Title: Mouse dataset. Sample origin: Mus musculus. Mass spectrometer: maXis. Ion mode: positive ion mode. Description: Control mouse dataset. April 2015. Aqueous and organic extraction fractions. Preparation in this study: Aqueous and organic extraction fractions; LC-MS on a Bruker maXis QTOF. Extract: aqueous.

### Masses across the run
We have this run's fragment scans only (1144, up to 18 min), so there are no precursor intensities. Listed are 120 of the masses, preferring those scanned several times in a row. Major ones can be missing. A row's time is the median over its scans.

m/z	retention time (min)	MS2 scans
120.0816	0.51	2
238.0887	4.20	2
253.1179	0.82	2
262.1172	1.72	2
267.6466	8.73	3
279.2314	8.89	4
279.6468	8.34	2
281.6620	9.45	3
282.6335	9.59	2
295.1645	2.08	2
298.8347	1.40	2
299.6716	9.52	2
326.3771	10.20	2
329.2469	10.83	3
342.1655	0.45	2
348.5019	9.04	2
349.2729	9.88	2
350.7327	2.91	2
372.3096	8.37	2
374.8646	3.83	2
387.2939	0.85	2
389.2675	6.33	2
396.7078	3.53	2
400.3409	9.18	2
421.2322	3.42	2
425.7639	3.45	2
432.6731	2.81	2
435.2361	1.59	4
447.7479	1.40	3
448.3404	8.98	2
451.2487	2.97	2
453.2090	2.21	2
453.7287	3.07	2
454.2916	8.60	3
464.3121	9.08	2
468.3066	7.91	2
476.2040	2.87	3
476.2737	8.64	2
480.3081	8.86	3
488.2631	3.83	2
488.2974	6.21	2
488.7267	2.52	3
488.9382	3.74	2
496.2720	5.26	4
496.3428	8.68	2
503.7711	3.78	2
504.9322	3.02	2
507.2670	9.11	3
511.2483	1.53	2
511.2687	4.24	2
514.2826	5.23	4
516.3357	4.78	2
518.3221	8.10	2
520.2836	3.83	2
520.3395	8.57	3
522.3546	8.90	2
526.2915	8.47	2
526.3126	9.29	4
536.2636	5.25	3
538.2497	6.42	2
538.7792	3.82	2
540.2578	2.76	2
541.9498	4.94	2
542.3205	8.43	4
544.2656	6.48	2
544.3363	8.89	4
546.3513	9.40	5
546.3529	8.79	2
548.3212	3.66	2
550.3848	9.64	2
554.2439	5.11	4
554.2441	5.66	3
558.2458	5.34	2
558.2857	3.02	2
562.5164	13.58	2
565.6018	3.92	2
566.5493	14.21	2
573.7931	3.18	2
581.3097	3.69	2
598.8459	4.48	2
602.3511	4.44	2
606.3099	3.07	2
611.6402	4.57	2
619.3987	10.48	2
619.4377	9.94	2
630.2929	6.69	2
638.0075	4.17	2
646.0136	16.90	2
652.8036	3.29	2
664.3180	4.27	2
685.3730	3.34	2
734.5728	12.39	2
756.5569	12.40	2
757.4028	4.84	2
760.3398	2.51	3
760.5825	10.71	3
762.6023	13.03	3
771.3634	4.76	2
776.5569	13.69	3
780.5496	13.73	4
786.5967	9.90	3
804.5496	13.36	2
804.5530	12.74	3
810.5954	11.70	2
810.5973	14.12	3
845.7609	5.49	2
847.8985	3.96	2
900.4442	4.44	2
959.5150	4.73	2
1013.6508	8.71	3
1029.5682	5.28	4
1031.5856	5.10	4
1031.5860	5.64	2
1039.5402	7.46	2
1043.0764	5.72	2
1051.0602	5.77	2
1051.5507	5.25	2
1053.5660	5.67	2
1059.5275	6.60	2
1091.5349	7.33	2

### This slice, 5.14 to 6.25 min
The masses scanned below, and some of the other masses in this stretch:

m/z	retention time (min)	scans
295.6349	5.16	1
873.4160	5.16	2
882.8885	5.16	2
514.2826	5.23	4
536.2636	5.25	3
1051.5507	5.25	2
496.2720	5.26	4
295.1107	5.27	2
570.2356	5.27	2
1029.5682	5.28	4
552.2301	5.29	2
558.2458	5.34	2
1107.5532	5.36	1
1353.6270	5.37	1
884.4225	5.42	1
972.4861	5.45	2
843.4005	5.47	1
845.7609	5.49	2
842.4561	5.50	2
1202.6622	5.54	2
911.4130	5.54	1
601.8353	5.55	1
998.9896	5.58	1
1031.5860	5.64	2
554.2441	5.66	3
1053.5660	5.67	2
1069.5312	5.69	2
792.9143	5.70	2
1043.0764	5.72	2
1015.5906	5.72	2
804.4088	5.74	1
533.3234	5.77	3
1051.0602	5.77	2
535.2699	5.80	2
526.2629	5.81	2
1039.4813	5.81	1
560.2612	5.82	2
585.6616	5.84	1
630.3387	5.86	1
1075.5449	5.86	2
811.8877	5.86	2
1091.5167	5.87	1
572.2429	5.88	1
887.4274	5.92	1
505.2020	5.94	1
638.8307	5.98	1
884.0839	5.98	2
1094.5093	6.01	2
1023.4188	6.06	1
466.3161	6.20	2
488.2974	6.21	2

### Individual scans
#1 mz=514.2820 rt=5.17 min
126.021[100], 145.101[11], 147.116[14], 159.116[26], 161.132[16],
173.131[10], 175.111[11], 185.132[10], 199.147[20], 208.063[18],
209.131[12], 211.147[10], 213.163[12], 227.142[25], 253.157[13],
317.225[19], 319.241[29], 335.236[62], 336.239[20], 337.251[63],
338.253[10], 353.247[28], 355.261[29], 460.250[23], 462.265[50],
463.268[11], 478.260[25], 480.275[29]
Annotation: Losses from the precursor: 2 H2O to 478.260, 3 H2O to 460.250. The ion is C26H44NO7S+. This scan alone may not settle the call. Confidence 0.98.

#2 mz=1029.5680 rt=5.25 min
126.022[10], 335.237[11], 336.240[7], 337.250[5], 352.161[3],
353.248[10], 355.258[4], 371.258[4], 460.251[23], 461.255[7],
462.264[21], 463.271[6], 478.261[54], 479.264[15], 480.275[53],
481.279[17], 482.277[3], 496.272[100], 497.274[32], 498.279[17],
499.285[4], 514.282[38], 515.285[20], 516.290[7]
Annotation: Tentative composition C52H87N2O14S2+. What was isolated is the M+2 isotope of that ion. Confidence 0.60.

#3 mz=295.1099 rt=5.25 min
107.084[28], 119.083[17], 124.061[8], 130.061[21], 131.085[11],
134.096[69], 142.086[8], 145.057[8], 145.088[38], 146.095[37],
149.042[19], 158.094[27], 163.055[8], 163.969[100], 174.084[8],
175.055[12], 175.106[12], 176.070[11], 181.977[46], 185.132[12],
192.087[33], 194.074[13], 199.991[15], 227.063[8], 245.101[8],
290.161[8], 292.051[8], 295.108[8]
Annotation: Ion C14H19N2O3S+, likely [M+H]+ of C14H18N2O3S; structure open. This scan alone may not settle the call. Confidence 0.92.

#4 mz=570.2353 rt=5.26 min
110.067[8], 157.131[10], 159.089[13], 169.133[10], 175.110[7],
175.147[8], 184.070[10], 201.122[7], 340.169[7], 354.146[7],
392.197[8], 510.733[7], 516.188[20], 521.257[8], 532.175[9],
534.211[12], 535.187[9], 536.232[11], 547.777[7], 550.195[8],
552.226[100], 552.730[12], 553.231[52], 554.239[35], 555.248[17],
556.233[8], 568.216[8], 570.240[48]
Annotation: Losses from the precursor: H2O to 552.226, 2 H2O to 534.211. Ranked ion formulas (unconfirmed): C36H32N3O4+ 0.19; C34H33N3NaO4+ 0.09. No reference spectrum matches.

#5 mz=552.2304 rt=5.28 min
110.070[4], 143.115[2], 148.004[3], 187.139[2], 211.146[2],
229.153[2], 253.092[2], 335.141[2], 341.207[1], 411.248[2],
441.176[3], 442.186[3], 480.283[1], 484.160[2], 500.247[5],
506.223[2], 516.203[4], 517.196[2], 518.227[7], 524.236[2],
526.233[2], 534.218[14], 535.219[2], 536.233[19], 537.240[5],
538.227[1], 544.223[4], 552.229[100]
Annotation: Losses from the precursor: H2O to 534.218, CH2O2 to 506.223. Formula: undetermined. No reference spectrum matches.

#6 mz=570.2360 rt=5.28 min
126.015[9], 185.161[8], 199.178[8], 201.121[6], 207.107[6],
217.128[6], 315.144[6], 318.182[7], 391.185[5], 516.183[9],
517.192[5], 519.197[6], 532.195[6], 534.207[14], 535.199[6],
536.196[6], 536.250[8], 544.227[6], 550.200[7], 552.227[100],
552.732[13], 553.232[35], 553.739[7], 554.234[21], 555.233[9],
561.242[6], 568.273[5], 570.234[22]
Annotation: Losses from the precursor: H2O to 552.227. Formula: undetermined. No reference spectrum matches.

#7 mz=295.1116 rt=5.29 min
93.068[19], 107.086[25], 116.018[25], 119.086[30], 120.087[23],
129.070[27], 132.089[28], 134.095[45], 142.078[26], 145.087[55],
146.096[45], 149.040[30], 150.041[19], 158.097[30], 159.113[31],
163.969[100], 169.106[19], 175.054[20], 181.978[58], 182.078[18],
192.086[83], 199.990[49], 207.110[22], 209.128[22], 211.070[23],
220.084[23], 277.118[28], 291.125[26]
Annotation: Tentative composition C14H19N2O3S+. This scan alone may not settle the call.

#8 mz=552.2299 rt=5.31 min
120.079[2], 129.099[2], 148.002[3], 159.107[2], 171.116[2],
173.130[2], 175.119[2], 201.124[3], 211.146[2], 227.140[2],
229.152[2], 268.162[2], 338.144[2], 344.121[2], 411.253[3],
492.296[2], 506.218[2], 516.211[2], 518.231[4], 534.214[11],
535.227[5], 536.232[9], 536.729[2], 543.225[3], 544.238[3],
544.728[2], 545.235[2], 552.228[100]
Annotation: Losses from the precursor: 2 H2O to 516.211. Tentative composition C24H34N5O10+. This spectrum alone may not be enough to confirm it.

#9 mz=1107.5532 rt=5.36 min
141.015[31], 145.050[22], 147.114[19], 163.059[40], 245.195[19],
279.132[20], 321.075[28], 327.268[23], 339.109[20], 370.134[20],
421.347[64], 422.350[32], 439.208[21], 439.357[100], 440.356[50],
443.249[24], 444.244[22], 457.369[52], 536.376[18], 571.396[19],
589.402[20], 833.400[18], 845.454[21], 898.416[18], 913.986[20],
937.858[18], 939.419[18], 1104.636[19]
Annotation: [M+H]+ of C53H86O24; a weak lead is CC1(C)CC2C3=CCC4C5(C)CCC(OC6OC(C(=O)O)C(O)C(O)C6OC6OC(CO)C(O)C(O)C6O)C(C)(CO)C5CCC4(C)C3(C)CCC2(C)C(OC2OCC(O)C(O)C2OC2OC(CO)C(O)C(O)C2O)C1O or something close to it. Confidence 0.51.

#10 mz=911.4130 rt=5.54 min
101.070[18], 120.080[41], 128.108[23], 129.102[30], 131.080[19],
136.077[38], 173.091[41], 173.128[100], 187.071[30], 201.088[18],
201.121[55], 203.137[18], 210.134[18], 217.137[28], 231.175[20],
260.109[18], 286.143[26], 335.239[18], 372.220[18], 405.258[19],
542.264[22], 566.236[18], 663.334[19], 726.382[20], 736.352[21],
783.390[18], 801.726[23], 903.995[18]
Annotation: By mass alone: 131.080 C5H11N2O2+, 128.108 C7H14NO+, 101.070 C4H9N2O+. Formula: undetermined. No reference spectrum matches.

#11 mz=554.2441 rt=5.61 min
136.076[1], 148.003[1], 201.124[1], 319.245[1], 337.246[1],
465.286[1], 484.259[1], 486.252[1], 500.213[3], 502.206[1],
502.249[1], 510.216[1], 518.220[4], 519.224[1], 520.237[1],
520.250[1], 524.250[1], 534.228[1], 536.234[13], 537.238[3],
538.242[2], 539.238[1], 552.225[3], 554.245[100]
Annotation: Losses from the precursor: H2O to 536.234, 2 H2O to 518.220, 3 H2O to 500.213. Ranked ion formulas (unconfirmed): C30H34F2N3O5+ 0.17; C27H35F3N3O6+ 0.11. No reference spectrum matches.

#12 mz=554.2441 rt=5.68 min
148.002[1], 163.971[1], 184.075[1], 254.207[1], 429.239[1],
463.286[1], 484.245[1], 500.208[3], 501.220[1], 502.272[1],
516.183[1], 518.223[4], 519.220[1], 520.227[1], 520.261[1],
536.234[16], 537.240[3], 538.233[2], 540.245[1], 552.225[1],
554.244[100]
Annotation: Losses from the precursor: H2O to 536.234, 2 H2O to 518.223. Formula: undetermined. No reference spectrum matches.

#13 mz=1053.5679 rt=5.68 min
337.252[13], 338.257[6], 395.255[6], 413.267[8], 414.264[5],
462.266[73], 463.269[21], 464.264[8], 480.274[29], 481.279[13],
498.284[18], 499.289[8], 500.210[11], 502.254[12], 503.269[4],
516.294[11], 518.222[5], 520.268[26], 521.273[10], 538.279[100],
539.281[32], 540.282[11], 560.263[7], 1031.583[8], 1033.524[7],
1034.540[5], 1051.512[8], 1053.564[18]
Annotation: The ion is C52H90N2NaO14S2+.

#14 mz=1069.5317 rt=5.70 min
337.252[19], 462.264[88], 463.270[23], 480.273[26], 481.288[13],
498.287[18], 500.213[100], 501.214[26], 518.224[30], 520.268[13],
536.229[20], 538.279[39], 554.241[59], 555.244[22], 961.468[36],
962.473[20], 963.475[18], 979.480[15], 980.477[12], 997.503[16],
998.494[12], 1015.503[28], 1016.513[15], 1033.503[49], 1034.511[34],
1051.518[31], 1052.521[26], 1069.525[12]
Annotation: Losses from the precursor: H2O to 1051.518, 3 H2O to 1015.503. Formula: undetermined. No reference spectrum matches.

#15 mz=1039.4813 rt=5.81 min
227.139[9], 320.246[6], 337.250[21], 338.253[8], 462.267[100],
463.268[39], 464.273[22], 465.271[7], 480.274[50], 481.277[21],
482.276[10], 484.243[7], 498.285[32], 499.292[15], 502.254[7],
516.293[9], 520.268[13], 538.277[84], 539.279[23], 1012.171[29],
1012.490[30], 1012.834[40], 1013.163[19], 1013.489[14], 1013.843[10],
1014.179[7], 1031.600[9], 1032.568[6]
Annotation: Formula: undetermined. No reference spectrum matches.

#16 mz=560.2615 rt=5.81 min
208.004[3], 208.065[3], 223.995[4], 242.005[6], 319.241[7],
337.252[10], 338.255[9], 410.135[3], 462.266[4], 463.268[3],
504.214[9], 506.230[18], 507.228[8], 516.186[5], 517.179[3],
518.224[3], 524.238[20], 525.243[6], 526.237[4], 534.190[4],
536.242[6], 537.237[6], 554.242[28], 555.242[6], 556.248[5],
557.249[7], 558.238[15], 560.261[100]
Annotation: Losses from the precursor: 2 H2O to 524.238, 3 H2O to 506.230. Formula: undetermined. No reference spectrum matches.

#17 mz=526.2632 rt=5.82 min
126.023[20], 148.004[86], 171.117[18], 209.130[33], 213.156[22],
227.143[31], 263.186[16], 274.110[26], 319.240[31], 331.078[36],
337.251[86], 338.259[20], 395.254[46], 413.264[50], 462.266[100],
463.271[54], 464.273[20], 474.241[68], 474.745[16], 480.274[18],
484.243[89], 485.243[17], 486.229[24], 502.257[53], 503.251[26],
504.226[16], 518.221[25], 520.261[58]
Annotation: By mass alone: 171.117 C13H15+. Formula: undetermined. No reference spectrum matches.

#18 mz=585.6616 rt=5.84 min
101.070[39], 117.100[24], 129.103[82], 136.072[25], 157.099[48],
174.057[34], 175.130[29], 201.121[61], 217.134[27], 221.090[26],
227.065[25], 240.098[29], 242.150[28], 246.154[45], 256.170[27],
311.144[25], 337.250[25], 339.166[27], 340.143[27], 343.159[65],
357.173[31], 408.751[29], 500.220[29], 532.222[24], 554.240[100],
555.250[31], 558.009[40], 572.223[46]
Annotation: By mass alone: 101.070 C4H9N2O+. Formula: undetermined. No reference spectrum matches.

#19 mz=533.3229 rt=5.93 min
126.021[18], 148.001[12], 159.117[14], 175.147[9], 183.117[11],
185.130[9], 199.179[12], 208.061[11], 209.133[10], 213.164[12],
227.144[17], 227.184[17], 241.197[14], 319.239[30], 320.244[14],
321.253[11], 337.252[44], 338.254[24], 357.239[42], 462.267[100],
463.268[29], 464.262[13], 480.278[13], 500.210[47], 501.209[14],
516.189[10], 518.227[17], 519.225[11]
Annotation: [M+NH4]+ of C26H45NO7S; best candidate, uncertain: Taurocholic acid, CC(CCC(=O)NCCS(=O)(=O)O)C1CCC2C3C(O)CC4CC(O)CCC4(C)C3CC(O)C12C. Confidence 0.69.
Candidates for C26H45NO7S [M+NH4]+, with the chance of each:
Taurocholic acid, CC(CCC(=O)NCCS(=O)(=O)O)C1CCC2C3C(O)CC4CC(O)CCC4(C)C3CC(O)C12C: 69%
CC(CCC(=O)NCCS(=O)(=O)O)C1CCC2C3(O)CCC4CC(O)CCC4(C)C3CC(O)C12C: 9%
CC1CC(O)CC2CC(O)C3C(CC(O)C4(C)C(C(C)CCC(=O)NCCS(=O)(=O)O)CCC34)C12: 4%
none of these: 18%

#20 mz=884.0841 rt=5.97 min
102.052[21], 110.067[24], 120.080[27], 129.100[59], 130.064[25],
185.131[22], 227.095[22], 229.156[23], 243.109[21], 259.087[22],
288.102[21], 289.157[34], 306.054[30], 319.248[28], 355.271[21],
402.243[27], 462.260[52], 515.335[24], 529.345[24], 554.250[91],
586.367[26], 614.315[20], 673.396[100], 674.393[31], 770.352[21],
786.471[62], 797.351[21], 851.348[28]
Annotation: Formula: undetermined. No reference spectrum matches.

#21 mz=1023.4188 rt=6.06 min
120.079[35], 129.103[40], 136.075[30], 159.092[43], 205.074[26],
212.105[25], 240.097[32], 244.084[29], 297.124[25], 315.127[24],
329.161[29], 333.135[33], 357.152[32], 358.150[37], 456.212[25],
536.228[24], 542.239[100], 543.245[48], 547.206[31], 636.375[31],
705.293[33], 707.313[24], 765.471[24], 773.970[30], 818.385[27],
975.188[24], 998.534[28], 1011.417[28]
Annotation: Formula: undetermined. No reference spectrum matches.

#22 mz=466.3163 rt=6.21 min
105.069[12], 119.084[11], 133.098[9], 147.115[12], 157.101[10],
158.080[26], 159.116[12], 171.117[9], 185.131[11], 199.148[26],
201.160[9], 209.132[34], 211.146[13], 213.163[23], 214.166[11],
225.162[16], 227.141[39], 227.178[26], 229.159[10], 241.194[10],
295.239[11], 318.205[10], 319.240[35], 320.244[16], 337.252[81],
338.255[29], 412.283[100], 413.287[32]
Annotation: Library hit: glycocholic acid; C26H43NO6; [M+H]+; CC(CCC(=O)NCC(=O)O)C1CCC2C3C(O)CC4CC(O)CCC4(C)C3CC(O)C12C. Regioisomers cannot be ruled out by MS2.

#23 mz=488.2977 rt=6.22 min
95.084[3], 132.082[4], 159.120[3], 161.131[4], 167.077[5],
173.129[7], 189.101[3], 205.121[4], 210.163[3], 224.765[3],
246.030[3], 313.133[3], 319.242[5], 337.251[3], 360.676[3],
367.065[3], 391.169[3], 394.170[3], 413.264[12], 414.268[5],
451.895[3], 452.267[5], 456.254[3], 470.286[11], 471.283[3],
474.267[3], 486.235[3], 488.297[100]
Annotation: Elutes with scan 22, and the two masses fit one molecule, C26H43NO6, as [M+H]+ there and [M+Na]+ here. Losses from the precursor: H2O to 470.286, C2H5NO2 to 413.264. [M+Na]+ of C26H43NO6; a weak lead is glycocholic acid, CC(CCC(=O)NCC(=O)O)C1CCC2C3C(O)CC4CC(O)CCC4(C)C3CC(O)C12C or something close to it.

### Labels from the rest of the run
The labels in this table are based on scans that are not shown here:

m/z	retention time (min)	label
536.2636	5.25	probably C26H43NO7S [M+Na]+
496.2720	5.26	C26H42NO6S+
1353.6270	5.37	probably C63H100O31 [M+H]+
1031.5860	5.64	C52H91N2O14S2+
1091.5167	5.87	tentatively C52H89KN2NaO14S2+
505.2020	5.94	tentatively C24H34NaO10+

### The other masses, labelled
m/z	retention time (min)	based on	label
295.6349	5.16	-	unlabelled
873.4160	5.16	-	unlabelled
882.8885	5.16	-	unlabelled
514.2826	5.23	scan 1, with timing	probably [M+H]+ of the molecule that gives 536.2636 (C26H43NO7S)
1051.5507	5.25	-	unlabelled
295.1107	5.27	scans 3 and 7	probably C14H18N2O3S [M+H]+
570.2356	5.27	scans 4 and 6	unlabelled
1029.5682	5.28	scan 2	perhaps an isotope peak of C52H87N2O14S2+
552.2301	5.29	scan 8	tentatively C24H34N5O10+
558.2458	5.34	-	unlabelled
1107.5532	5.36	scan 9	tentatively CC1(C)CC2C3=CCC4C5(C)CCC(OC6OC(C(=O)O)C(O)C(O)C6OC6OC(CO)C(O)C(O)C6O)C(C)(CO)C5CCC4(C)C3(C)CCC2(C)C(OC2OCC(O)C(O)C2OC2OC(CO)C(O)C(O)C2O)C1O or an isomer, C53H86O24 [M+H]+
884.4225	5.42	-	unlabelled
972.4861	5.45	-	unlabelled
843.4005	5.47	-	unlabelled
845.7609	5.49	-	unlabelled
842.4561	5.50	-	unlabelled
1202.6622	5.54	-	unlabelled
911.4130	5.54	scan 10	unlabelled
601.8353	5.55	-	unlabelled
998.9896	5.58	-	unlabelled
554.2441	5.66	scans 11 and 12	unlabelled
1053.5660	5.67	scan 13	probably C52H90N2NaO14S2+
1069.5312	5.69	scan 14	unlabelled
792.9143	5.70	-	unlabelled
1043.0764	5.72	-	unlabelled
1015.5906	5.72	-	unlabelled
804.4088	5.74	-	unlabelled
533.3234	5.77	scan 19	tentatively Taurocholic acid, C26H45NO7S [M+NH4]+
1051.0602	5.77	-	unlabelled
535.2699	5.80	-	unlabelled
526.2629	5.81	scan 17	unlabelled
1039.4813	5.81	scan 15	unlabelled
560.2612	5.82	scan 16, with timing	probably [M+2Na-H]+ of the molecule that gives 533.3234 (tentatively Taurocholic acid)
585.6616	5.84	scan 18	unlabelled
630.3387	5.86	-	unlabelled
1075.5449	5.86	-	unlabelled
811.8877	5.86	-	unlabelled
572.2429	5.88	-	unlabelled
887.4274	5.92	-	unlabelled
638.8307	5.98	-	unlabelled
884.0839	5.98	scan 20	unlabelled
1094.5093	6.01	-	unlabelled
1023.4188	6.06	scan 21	unlabelled
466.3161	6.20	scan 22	putatively glycocholic acid, C26H43NO6 [M+H]+
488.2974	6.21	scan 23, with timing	probably [M+Na]+ of the molecule that gives 466.3161 (putatively glycocholic acid)

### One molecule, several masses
- At 5.25 min, 2 masses probably come from one molecule, C26H43NO7S: 536.2636 [M+Na]+ and 514.2826 [M+H]+.
- At 5.77 min, 2 masses probably come from one molecule, tentatively Taurocholic acid (C26H45NO7S): 533.3234 [M+NH4]+ and 560.2612 [M+2Na-H]+.
- At 6.20 min, 2 masses probably come from one molecule, putatively glycocholic acid (C26H43NO6): 466.3161 [M+H]+ and 488.2974 [M+Na]+.